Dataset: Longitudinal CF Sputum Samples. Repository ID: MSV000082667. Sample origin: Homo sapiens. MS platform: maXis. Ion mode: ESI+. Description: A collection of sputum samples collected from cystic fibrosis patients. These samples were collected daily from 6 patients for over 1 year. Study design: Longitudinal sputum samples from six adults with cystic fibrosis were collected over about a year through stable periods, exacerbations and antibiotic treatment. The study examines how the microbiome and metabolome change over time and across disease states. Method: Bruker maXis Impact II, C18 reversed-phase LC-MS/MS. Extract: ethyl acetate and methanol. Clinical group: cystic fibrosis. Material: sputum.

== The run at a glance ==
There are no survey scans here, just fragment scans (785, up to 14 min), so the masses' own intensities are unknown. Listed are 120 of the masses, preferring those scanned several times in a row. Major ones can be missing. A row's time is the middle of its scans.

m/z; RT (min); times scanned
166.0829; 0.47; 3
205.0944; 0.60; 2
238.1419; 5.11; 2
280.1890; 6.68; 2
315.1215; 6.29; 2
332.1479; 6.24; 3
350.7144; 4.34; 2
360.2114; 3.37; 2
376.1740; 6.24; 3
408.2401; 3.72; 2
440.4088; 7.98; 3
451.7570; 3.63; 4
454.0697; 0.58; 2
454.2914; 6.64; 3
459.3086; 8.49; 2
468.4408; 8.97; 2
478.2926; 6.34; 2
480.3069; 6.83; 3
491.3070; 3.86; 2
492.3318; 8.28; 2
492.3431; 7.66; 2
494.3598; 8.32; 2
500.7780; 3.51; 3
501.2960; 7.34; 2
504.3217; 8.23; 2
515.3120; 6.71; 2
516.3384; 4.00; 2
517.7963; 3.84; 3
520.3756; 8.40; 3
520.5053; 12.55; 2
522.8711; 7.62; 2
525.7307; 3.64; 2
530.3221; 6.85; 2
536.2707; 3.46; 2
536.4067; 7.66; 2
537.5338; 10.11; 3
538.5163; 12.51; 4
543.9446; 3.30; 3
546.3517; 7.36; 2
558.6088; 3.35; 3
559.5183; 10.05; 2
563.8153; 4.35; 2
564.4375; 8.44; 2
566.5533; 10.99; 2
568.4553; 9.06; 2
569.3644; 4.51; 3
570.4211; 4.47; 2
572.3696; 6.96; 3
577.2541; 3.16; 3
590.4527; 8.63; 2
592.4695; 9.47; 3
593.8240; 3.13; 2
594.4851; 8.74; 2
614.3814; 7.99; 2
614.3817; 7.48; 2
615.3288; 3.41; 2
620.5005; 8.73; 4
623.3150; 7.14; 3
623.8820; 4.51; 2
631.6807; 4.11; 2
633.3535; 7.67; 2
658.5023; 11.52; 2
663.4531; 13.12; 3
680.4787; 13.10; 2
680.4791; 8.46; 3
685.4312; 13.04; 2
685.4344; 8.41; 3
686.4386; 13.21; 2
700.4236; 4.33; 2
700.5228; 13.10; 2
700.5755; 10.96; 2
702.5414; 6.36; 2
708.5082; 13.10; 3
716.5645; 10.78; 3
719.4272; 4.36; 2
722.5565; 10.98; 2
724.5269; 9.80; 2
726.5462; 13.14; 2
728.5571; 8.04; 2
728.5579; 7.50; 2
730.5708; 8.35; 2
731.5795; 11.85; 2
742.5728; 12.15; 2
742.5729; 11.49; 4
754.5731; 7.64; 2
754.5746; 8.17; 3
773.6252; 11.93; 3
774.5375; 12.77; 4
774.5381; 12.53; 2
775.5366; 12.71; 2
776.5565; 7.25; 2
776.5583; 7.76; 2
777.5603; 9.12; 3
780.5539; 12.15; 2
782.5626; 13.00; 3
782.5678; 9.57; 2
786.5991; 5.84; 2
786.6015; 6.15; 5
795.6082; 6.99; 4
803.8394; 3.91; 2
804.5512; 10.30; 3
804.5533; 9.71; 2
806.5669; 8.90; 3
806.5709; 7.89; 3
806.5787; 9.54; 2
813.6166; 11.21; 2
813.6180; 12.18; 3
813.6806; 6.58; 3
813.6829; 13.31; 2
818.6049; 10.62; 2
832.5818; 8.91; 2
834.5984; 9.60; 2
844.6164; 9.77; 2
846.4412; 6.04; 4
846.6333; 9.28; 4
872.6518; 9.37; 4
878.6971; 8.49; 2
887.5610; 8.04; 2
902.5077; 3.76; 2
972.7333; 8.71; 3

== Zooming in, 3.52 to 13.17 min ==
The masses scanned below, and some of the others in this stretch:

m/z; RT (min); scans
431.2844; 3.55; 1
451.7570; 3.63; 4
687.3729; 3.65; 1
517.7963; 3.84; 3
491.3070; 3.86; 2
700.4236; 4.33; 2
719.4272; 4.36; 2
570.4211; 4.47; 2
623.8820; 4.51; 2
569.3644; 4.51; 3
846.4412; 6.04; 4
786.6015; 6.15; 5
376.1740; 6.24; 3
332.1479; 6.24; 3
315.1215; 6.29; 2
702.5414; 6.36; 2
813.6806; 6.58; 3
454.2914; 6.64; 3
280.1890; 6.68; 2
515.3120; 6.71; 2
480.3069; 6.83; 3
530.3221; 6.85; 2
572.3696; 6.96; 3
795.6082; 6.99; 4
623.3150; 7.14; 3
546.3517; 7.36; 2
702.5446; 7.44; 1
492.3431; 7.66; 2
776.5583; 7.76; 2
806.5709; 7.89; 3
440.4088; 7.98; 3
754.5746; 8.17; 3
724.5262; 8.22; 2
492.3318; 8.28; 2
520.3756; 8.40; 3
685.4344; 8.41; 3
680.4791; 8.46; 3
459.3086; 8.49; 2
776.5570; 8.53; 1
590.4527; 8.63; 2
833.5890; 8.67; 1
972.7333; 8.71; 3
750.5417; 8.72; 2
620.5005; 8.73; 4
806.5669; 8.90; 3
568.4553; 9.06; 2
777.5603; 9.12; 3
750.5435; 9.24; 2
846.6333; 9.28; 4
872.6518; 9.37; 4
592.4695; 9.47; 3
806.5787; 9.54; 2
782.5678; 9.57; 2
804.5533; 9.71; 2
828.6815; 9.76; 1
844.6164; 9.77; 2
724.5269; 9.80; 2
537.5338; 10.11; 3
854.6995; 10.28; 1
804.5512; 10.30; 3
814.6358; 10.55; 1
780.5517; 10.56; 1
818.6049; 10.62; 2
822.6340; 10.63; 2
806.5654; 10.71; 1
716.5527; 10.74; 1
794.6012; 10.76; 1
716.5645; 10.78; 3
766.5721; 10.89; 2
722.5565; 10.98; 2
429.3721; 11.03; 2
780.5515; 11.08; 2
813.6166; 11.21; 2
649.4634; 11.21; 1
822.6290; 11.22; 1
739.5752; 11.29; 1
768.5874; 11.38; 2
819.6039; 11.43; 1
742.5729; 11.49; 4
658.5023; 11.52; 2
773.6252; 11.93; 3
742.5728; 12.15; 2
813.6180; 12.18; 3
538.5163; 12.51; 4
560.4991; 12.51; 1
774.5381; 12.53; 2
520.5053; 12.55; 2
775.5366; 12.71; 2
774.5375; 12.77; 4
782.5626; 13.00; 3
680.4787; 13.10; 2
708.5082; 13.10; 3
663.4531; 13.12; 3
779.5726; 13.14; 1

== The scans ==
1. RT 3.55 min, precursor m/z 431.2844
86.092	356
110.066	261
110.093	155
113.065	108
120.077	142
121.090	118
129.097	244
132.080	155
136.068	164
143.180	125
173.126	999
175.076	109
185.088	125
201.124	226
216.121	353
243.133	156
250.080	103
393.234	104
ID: By mass alone: 143.180 C10H23+, 132.080 C9H10N+.

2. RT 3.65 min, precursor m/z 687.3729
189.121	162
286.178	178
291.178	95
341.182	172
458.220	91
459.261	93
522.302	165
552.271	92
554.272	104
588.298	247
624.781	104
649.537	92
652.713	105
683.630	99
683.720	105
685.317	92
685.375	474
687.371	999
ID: Tentative composition C30H52N7O11+. What was isolated is the M+1 isotope of that ion. Confidence 0.57.

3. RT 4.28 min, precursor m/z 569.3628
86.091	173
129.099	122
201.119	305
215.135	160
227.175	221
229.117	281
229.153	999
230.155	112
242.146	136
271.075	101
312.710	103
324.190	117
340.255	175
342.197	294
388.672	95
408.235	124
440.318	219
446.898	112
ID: Tentative composition C27H49N6O7+. This scan alone may not settle the call. Confidence 0.76.
Assigned peaks: 408.235: C22H34NO6+ (loss of C5H15N5O); 342.197: C11H28N5O7+; 340.255: C13H34N5O5+; 324.190: C16H26N3O4+; 271.075: C19H11O2+; 242.146: C6H20N5O5+; 229.153: C11H21N2O3+; 227.175: C12H23N2O2+

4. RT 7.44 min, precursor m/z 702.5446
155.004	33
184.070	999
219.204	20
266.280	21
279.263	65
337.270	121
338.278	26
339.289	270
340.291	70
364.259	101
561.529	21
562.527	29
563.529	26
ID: Composition C39H77NO7P+; not identified further. This scan alone may not settle the call.

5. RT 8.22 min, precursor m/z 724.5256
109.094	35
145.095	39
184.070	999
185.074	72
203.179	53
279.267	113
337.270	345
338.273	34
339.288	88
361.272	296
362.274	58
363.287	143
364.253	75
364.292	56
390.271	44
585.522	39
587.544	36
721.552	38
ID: Composition C41H75NO7P+; not identified further.

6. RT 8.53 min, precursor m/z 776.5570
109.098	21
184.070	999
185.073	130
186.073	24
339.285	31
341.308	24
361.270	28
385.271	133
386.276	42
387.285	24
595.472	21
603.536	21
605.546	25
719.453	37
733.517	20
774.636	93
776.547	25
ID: Tentative composition C45H79NO7P+.

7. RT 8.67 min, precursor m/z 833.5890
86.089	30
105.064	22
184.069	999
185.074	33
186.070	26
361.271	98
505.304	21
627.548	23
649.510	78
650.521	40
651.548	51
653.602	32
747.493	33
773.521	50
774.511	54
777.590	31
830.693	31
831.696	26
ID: Tentative composition C48H83NO8P+. What was isolated is the M+1 isotope of that ion.

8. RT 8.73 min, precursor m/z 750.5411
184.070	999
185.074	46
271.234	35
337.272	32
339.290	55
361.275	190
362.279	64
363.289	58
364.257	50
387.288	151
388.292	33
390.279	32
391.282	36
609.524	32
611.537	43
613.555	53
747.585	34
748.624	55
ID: Composition C43H77NO7P+; not identified further.

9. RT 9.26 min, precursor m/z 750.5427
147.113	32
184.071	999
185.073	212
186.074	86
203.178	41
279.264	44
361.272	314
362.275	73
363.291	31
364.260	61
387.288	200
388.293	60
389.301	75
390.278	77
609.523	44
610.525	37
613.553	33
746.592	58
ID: Composition C43H77NO7P+; not identified further.

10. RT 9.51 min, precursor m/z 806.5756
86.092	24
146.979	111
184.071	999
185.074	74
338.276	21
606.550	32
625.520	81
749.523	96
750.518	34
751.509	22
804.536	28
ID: Composition C46H81NO8P+; not identified further.

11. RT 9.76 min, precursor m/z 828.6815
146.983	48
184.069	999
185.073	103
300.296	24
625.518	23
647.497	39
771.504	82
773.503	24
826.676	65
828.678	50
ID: Composition C48H95NO7P+; not identified further.

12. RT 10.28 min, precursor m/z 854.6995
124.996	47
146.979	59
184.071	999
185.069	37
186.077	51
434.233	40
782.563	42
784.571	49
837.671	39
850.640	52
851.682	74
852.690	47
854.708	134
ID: Tentative composition C50H97NO7P+. Confidence 0.77.

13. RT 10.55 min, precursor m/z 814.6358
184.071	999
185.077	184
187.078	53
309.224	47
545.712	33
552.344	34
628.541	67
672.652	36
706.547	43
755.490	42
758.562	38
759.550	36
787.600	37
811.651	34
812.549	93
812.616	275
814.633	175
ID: Composition C46H89NO8P+; not identified further. This scan alone may not settle the call.

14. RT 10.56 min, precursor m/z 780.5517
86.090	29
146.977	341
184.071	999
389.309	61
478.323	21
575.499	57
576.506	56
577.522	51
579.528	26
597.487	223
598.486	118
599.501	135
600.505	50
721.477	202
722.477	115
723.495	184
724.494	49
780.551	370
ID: Tentative composition C42H80NNaO8P+. Confidence 0.62.
Assigned peaks: 780.551: C42H80NNaO8P+ precursor; 724.494: C38H72NNaO8P+ (loss of C4H8); 723.495: C39H73NaO8P+ (loss of C3H7N); 722.477: C38H70NNaO8P+ (loss of C4H10); 721.477: C39H71NaO8P+ (loss of C3H9N); 577.522: C37H69O4+

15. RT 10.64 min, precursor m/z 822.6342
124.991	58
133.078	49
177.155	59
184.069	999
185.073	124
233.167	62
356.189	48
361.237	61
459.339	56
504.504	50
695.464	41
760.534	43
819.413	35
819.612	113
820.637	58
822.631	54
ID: Tentative composition C48H89NO7P+. Some main peaks are unassigned, so the spectrum may be mixed.

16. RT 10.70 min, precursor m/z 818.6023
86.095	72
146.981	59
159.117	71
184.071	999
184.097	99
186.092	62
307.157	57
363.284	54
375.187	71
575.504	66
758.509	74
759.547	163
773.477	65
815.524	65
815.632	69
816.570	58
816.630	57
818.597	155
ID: Tentative composition C48H85NO7P+.

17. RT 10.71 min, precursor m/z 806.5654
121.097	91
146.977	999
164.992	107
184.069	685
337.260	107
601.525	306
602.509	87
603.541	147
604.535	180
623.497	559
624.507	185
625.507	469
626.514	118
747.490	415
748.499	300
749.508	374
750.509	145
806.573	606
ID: Composition C46H81NO8P+; not identified further. Confidence 0.95. Likely class: Glycerophospholipids.
Assigned peaks: 806.573: C46H81NO8P+ precursor; 749.508: C43H74O8P+ (loss of C3H7N); 747.490: C43H72O8P+ (loss of C3H9N)

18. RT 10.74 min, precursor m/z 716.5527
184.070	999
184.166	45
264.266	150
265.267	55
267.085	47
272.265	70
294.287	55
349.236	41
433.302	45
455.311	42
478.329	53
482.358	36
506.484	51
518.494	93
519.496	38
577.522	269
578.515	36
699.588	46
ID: Tentative composition C40H79NO7P+. This scan alone may not settle the call.

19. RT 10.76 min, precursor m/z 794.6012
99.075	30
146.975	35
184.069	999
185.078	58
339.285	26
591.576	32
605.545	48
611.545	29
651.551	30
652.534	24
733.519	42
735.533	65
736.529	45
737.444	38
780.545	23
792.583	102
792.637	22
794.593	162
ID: Tentative composition C46H85NO7P+.

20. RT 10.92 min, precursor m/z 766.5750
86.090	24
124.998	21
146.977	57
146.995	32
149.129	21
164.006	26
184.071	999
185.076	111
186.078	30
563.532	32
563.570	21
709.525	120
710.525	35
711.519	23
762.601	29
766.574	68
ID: Tentative composition C44H81NO7P+. Confidence 0.87.

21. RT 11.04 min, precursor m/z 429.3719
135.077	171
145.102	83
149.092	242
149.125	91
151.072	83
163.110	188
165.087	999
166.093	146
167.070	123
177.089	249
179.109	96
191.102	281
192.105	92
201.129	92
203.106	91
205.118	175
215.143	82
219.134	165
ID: Composition C29H49O2+; not identified further. Some main peaks are unassigned, so the spectrum may be mixed.

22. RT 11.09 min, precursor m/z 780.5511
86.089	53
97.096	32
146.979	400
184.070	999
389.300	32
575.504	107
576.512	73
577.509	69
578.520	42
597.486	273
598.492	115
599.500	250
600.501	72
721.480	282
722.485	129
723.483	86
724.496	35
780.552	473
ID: Tentative composition C42H80NNaO8P+. Confidence 0.62. Likely class: Glycerophospholipids.
Assigned peaks: 780.552: C42H80NNaO8P+ precursor; 721.480: C39H71NaO8P+ (loss of C3H9N)

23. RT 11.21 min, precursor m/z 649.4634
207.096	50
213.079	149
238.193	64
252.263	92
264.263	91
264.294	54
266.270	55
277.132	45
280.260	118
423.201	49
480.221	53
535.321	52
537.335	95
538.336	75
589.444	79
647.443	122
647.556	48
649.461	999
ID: Tentative composition C38H65O8+. This scan alone may not settle the call.

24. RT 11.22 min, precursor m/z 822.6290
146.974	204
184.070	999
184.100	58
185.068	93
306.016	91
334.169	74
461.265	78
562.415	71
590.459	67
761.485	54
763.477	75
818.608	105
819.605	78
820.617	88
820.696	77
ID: Composition C48H89NO7P+; not identified further. This scan alone may not settle the call.

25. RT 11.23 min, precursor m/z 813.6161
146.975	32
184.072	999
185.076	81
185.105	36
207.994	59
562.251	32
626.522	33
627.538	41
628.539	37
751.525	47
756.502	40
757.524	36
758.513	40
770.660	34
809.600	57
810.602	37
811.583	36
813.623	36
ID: Likely the lipid PC 38:3 (C46H86NO8P, [M+H]+). What was isolated is the M+1 isotope of that ion. Confidence 0.79.

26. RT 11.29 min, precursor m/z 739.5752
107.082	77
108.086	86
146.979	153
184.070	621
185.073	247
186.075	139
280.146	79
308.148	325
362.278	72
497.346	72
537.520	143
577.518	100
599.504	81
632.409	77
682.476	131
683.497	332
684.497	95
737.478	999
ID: Tentative composition C42H80N2O6P+. This scan alone may not settle the call.

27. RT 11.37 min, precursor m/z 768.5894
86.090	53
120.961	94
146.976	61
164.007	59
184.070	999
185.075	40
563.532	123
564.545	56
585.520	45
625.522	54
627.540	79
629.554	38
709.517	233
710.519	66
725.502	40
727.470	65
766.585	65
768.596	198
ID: Tentative composition C44H83NO7P+. This scan alone may not settle the call.

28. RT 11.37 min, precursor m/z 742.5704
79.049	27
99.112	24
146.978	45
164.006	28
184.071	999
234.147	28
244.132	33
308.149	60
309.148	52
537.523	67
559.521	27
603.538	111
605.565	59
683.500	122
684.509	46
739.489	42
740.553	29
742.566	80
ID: Tentative composition C42H81NO7P+.

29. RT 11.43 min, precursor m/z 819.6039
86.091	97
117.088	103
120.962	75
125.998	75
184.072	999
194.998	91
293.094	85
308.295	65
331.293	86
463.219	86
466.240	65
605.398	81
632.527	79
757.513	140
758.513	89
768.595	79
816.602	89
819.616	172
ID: A weak lead: PC O-40:7, C48H84NO7P, [M+H]+. What was isolated is the M+1 isotope of that ion. Confidence 0.51.

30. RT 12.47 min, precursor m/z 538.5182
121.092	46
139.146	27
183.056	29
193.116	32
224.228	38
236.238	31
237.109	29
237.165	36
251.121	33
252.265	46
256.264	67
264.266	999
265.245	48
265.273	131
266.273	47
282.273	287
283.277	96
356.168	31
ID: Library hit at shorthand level: Cer 18:1;O2/16:0 | C34H67NO3 | [M+H]+.
Assigned peaks: 264.266: C18H34N+; 256.264: C16H34NO+

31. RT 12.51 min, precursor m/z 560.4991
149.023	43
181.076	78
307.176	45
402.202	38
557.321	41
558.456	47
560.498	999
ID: Comes out with scan 30, and the two masses fit one molecule, C34H67NO3, as [M+H]+ there and [M+Na]+ here. The ion is then C34H67NNaO3+.

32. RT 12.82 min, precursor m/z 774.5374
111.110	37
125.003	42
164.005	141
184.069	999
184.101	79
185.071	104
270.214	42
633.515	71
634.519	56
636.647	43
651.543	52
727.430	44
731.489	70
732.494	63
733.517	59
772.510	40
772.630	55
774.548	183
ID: Tentative composition C45H77NO7P+.

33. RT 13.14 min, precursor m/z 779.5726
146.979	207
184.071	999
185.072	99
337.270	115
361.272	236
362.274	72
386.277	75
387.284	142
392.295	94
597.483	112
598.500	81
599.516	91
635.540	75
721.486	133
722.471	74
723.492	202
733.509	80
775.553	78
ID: Tentative composition C45H81NO7P+. What was isolated is the M+1 isotope of that ion. Confidence 0.71.

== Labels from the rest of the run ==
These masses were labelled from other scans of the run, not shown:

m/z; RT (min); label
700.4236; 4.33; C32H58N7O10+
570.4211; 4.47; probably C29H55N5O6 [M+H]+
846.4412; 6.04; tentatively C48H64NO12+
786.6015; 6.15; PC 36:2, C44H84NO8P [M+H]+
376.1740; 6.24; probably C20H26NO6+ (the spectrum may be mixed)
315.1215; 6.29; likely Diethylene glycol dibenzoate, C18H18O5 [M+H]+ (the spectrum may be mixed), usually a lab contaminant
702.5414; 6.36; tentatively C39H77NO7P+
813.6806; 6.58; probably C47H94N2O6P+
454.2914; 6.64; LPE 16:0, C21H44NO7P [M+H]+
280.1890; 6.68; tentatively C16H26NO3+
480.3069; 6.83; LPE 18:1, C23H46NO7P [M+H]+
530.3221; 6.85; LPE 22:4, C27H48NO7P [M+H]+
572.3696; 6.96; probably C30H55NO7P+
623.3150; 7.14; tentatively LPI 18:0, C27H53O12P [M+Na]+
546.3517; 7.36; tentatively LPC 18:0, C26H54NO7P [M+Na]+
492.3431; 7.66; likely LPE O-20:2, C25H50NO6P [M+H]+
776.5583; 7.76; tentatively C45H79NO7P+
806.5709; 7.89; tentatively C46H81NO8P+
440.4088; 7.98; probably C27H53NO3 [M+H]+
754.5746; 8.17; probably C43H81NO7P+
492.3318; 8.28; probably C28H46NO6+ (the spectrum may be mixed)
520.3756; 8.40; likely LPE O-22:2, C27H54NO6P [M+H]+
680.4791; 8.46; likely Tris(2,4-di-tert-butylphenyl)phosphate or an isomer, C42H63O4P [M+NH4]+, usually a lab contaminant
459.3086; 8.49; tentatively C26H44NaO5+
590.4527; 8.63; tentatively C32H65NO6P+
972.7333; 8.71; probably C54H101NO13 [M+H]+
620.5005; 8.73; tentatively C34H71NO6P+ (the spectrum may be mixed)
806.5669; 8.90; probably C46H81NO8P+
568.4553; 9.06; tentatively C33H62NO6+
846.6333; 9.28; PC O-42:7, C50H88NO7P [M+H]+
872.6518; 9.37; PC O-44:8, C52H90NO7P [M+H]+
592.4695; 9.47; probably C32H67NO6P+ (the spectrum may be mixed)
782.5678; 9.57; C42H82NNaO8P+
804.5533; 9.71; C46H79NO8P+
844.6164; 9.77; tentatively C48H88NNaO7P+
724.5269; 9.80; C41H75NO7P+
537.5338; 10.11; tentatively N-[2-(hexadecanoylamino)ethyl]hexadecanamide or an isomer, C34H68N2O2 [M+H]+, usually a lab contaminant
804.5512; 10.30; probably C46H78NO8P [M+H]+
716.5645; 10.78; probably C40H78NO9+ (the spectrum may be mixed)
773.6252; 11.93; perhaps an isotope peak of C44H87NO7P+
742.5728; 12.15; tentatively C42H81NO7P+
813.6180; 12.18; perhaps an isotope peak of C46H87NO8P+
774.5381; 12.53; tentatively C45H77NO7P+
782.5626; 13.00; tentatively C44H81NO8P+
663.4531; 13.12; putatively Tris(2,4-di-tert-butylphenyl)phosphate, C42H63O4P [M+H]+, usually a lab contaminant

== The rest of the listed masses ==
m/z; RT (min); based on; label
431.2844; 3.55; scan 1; unlabelled
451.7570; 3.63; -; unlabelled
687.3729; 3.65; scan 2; perhaps an isotope peak of C30H52N7O11+
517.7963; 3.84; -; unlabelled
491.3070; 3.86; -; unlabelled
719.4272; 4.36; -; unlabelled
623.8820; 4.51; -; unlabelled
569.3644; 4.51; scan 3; tentatively C27H49N6O7+
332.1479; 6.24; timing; probably [M+NH4]+ of the molecule that gives 315.1215 (likely Diethylene glycol dibenzoate), usually a lab contaminant
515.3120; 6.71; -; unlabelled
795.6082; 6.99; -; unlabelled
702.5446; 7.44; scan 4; probably C39H77NO7P+
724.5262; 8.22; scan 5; probably C41H75NO7P+
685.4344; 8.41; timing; probably [M+Na]+ of the molecule that gives 680.4791 (likely Tris(2,4-di-tert-butylphenyl)phosphate or an isomer), usually a lab contaminant
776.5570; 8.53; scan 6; tentatively C45H79NO7P+
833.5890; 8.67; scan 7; perhaps an isotope peak of C48H83NO8P+
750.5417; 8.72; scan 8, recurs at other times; probably C43H77NO7P+ (perhaps background, or a peak's tail)
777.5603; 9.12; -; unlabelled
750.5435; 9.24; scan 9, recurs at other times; probably C43H77NO7P+ (perhaps background, or a peak's tail)
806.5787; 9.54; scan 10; probably C46H81NO8P+
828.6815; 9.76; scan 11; probably C48H95NO7P+
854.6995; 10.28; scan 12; tentatively C50H97NO7P+
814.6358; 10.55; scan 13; probably C46H89NO8P+
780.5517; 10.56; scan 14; tentatively C42H80NNaO8P+
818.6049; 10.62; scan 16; tentatively C48H85NO7P+
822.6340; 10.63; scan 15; tentatively C48H89NO7P+ (the spectrum may be mixed)
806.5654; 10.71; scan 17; C46H81NO8P+
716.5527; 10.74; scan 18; tentatively C40H79NO7P+
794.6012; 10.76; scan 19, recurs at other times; tentatively C46H85NO7P+ (perhaps background, or a peak's tail)
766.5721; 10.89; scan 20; tentatively C44H81NO7P+
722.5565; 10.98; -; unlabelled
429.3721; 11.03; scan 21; probably C29H49O2+ (the spectrum may be mixed)
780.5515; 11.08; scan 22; tentatively C42H80NNaO8P+
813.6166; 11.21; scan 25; perhaps an isotope peak of C46H87NO8P+
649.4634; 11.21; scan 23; tentatively C38H65O8+
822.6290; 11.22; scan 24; probably C48H89NO7P+
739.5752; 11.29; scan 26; tentatively C42H80N2O6P+
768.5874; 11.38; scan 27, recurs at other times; tentatively C44H83NO7P+ (perhaps background, or a peak's tail)
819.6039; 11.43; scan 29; perhaps an isotope peak of C48H85NO7P+
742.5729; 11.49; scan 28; tentatively C42H81NO7P+
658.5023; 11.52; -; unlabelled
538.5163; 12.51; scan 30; putatively Cer 18:1;O2/16:0, C34H67NO3 [M+H]+
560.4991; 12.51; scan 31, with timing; probably [M+Na]+ of the molecule that gives 538.5163 (putatively Cer 18:1;O2/16:0)
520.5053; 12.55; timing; probably [M+H-H2O]+ of the molecule that gives 538.5163 (putatively Cer 18:1;O2/16:0)
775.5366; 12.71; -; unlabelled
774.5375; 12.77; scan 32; tentatively C45H77NO7P+
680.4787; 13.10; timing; probably [M+NH4]+ of the molecule that gives 663.4531 (putatively Tris(2,4-di-tert-butylphenyl)phosphate), usually a lab contaminant
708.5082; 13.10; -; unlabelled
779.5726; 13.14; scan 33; perhaps an isotope peak of C45H81NO7P+

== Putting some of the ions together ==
- At 6.29 min, 2 masses probably come from one molecule, likely Diethylene glycol dibenzoate (C18H18O5), usually a lab contaminant: 315.1215 [M+H]+ and 332.1479 [M+NH4]+.
- At 8.46 min, 2 masses probably come from one molecule, likely Tris(2,4-di-tert-butylphenyl)phosphate or an isomer (C42H63O4P), usually a lab contaminant: 680.4791 [M+NH4]+ and 685.4344 [M+Na]+.
- At 12.51 min, 3 masses probably come from one molecule, putatively Cer 18:1;O2/16:0 (C34H67NO3): 538.5163 [M+H]+, 560.4991 [M+Na]+ and 520.5053 [M+H-H2O]+.
- At 13.12 min, 2 masses probably come from one molecule, putatively Tris(2,4-di-tert-butylphenyl)phosphate (C42H63O4P), usually a lab contaminant: 663.4531 [M+H]+ and 680.4787 [M+NH4]+.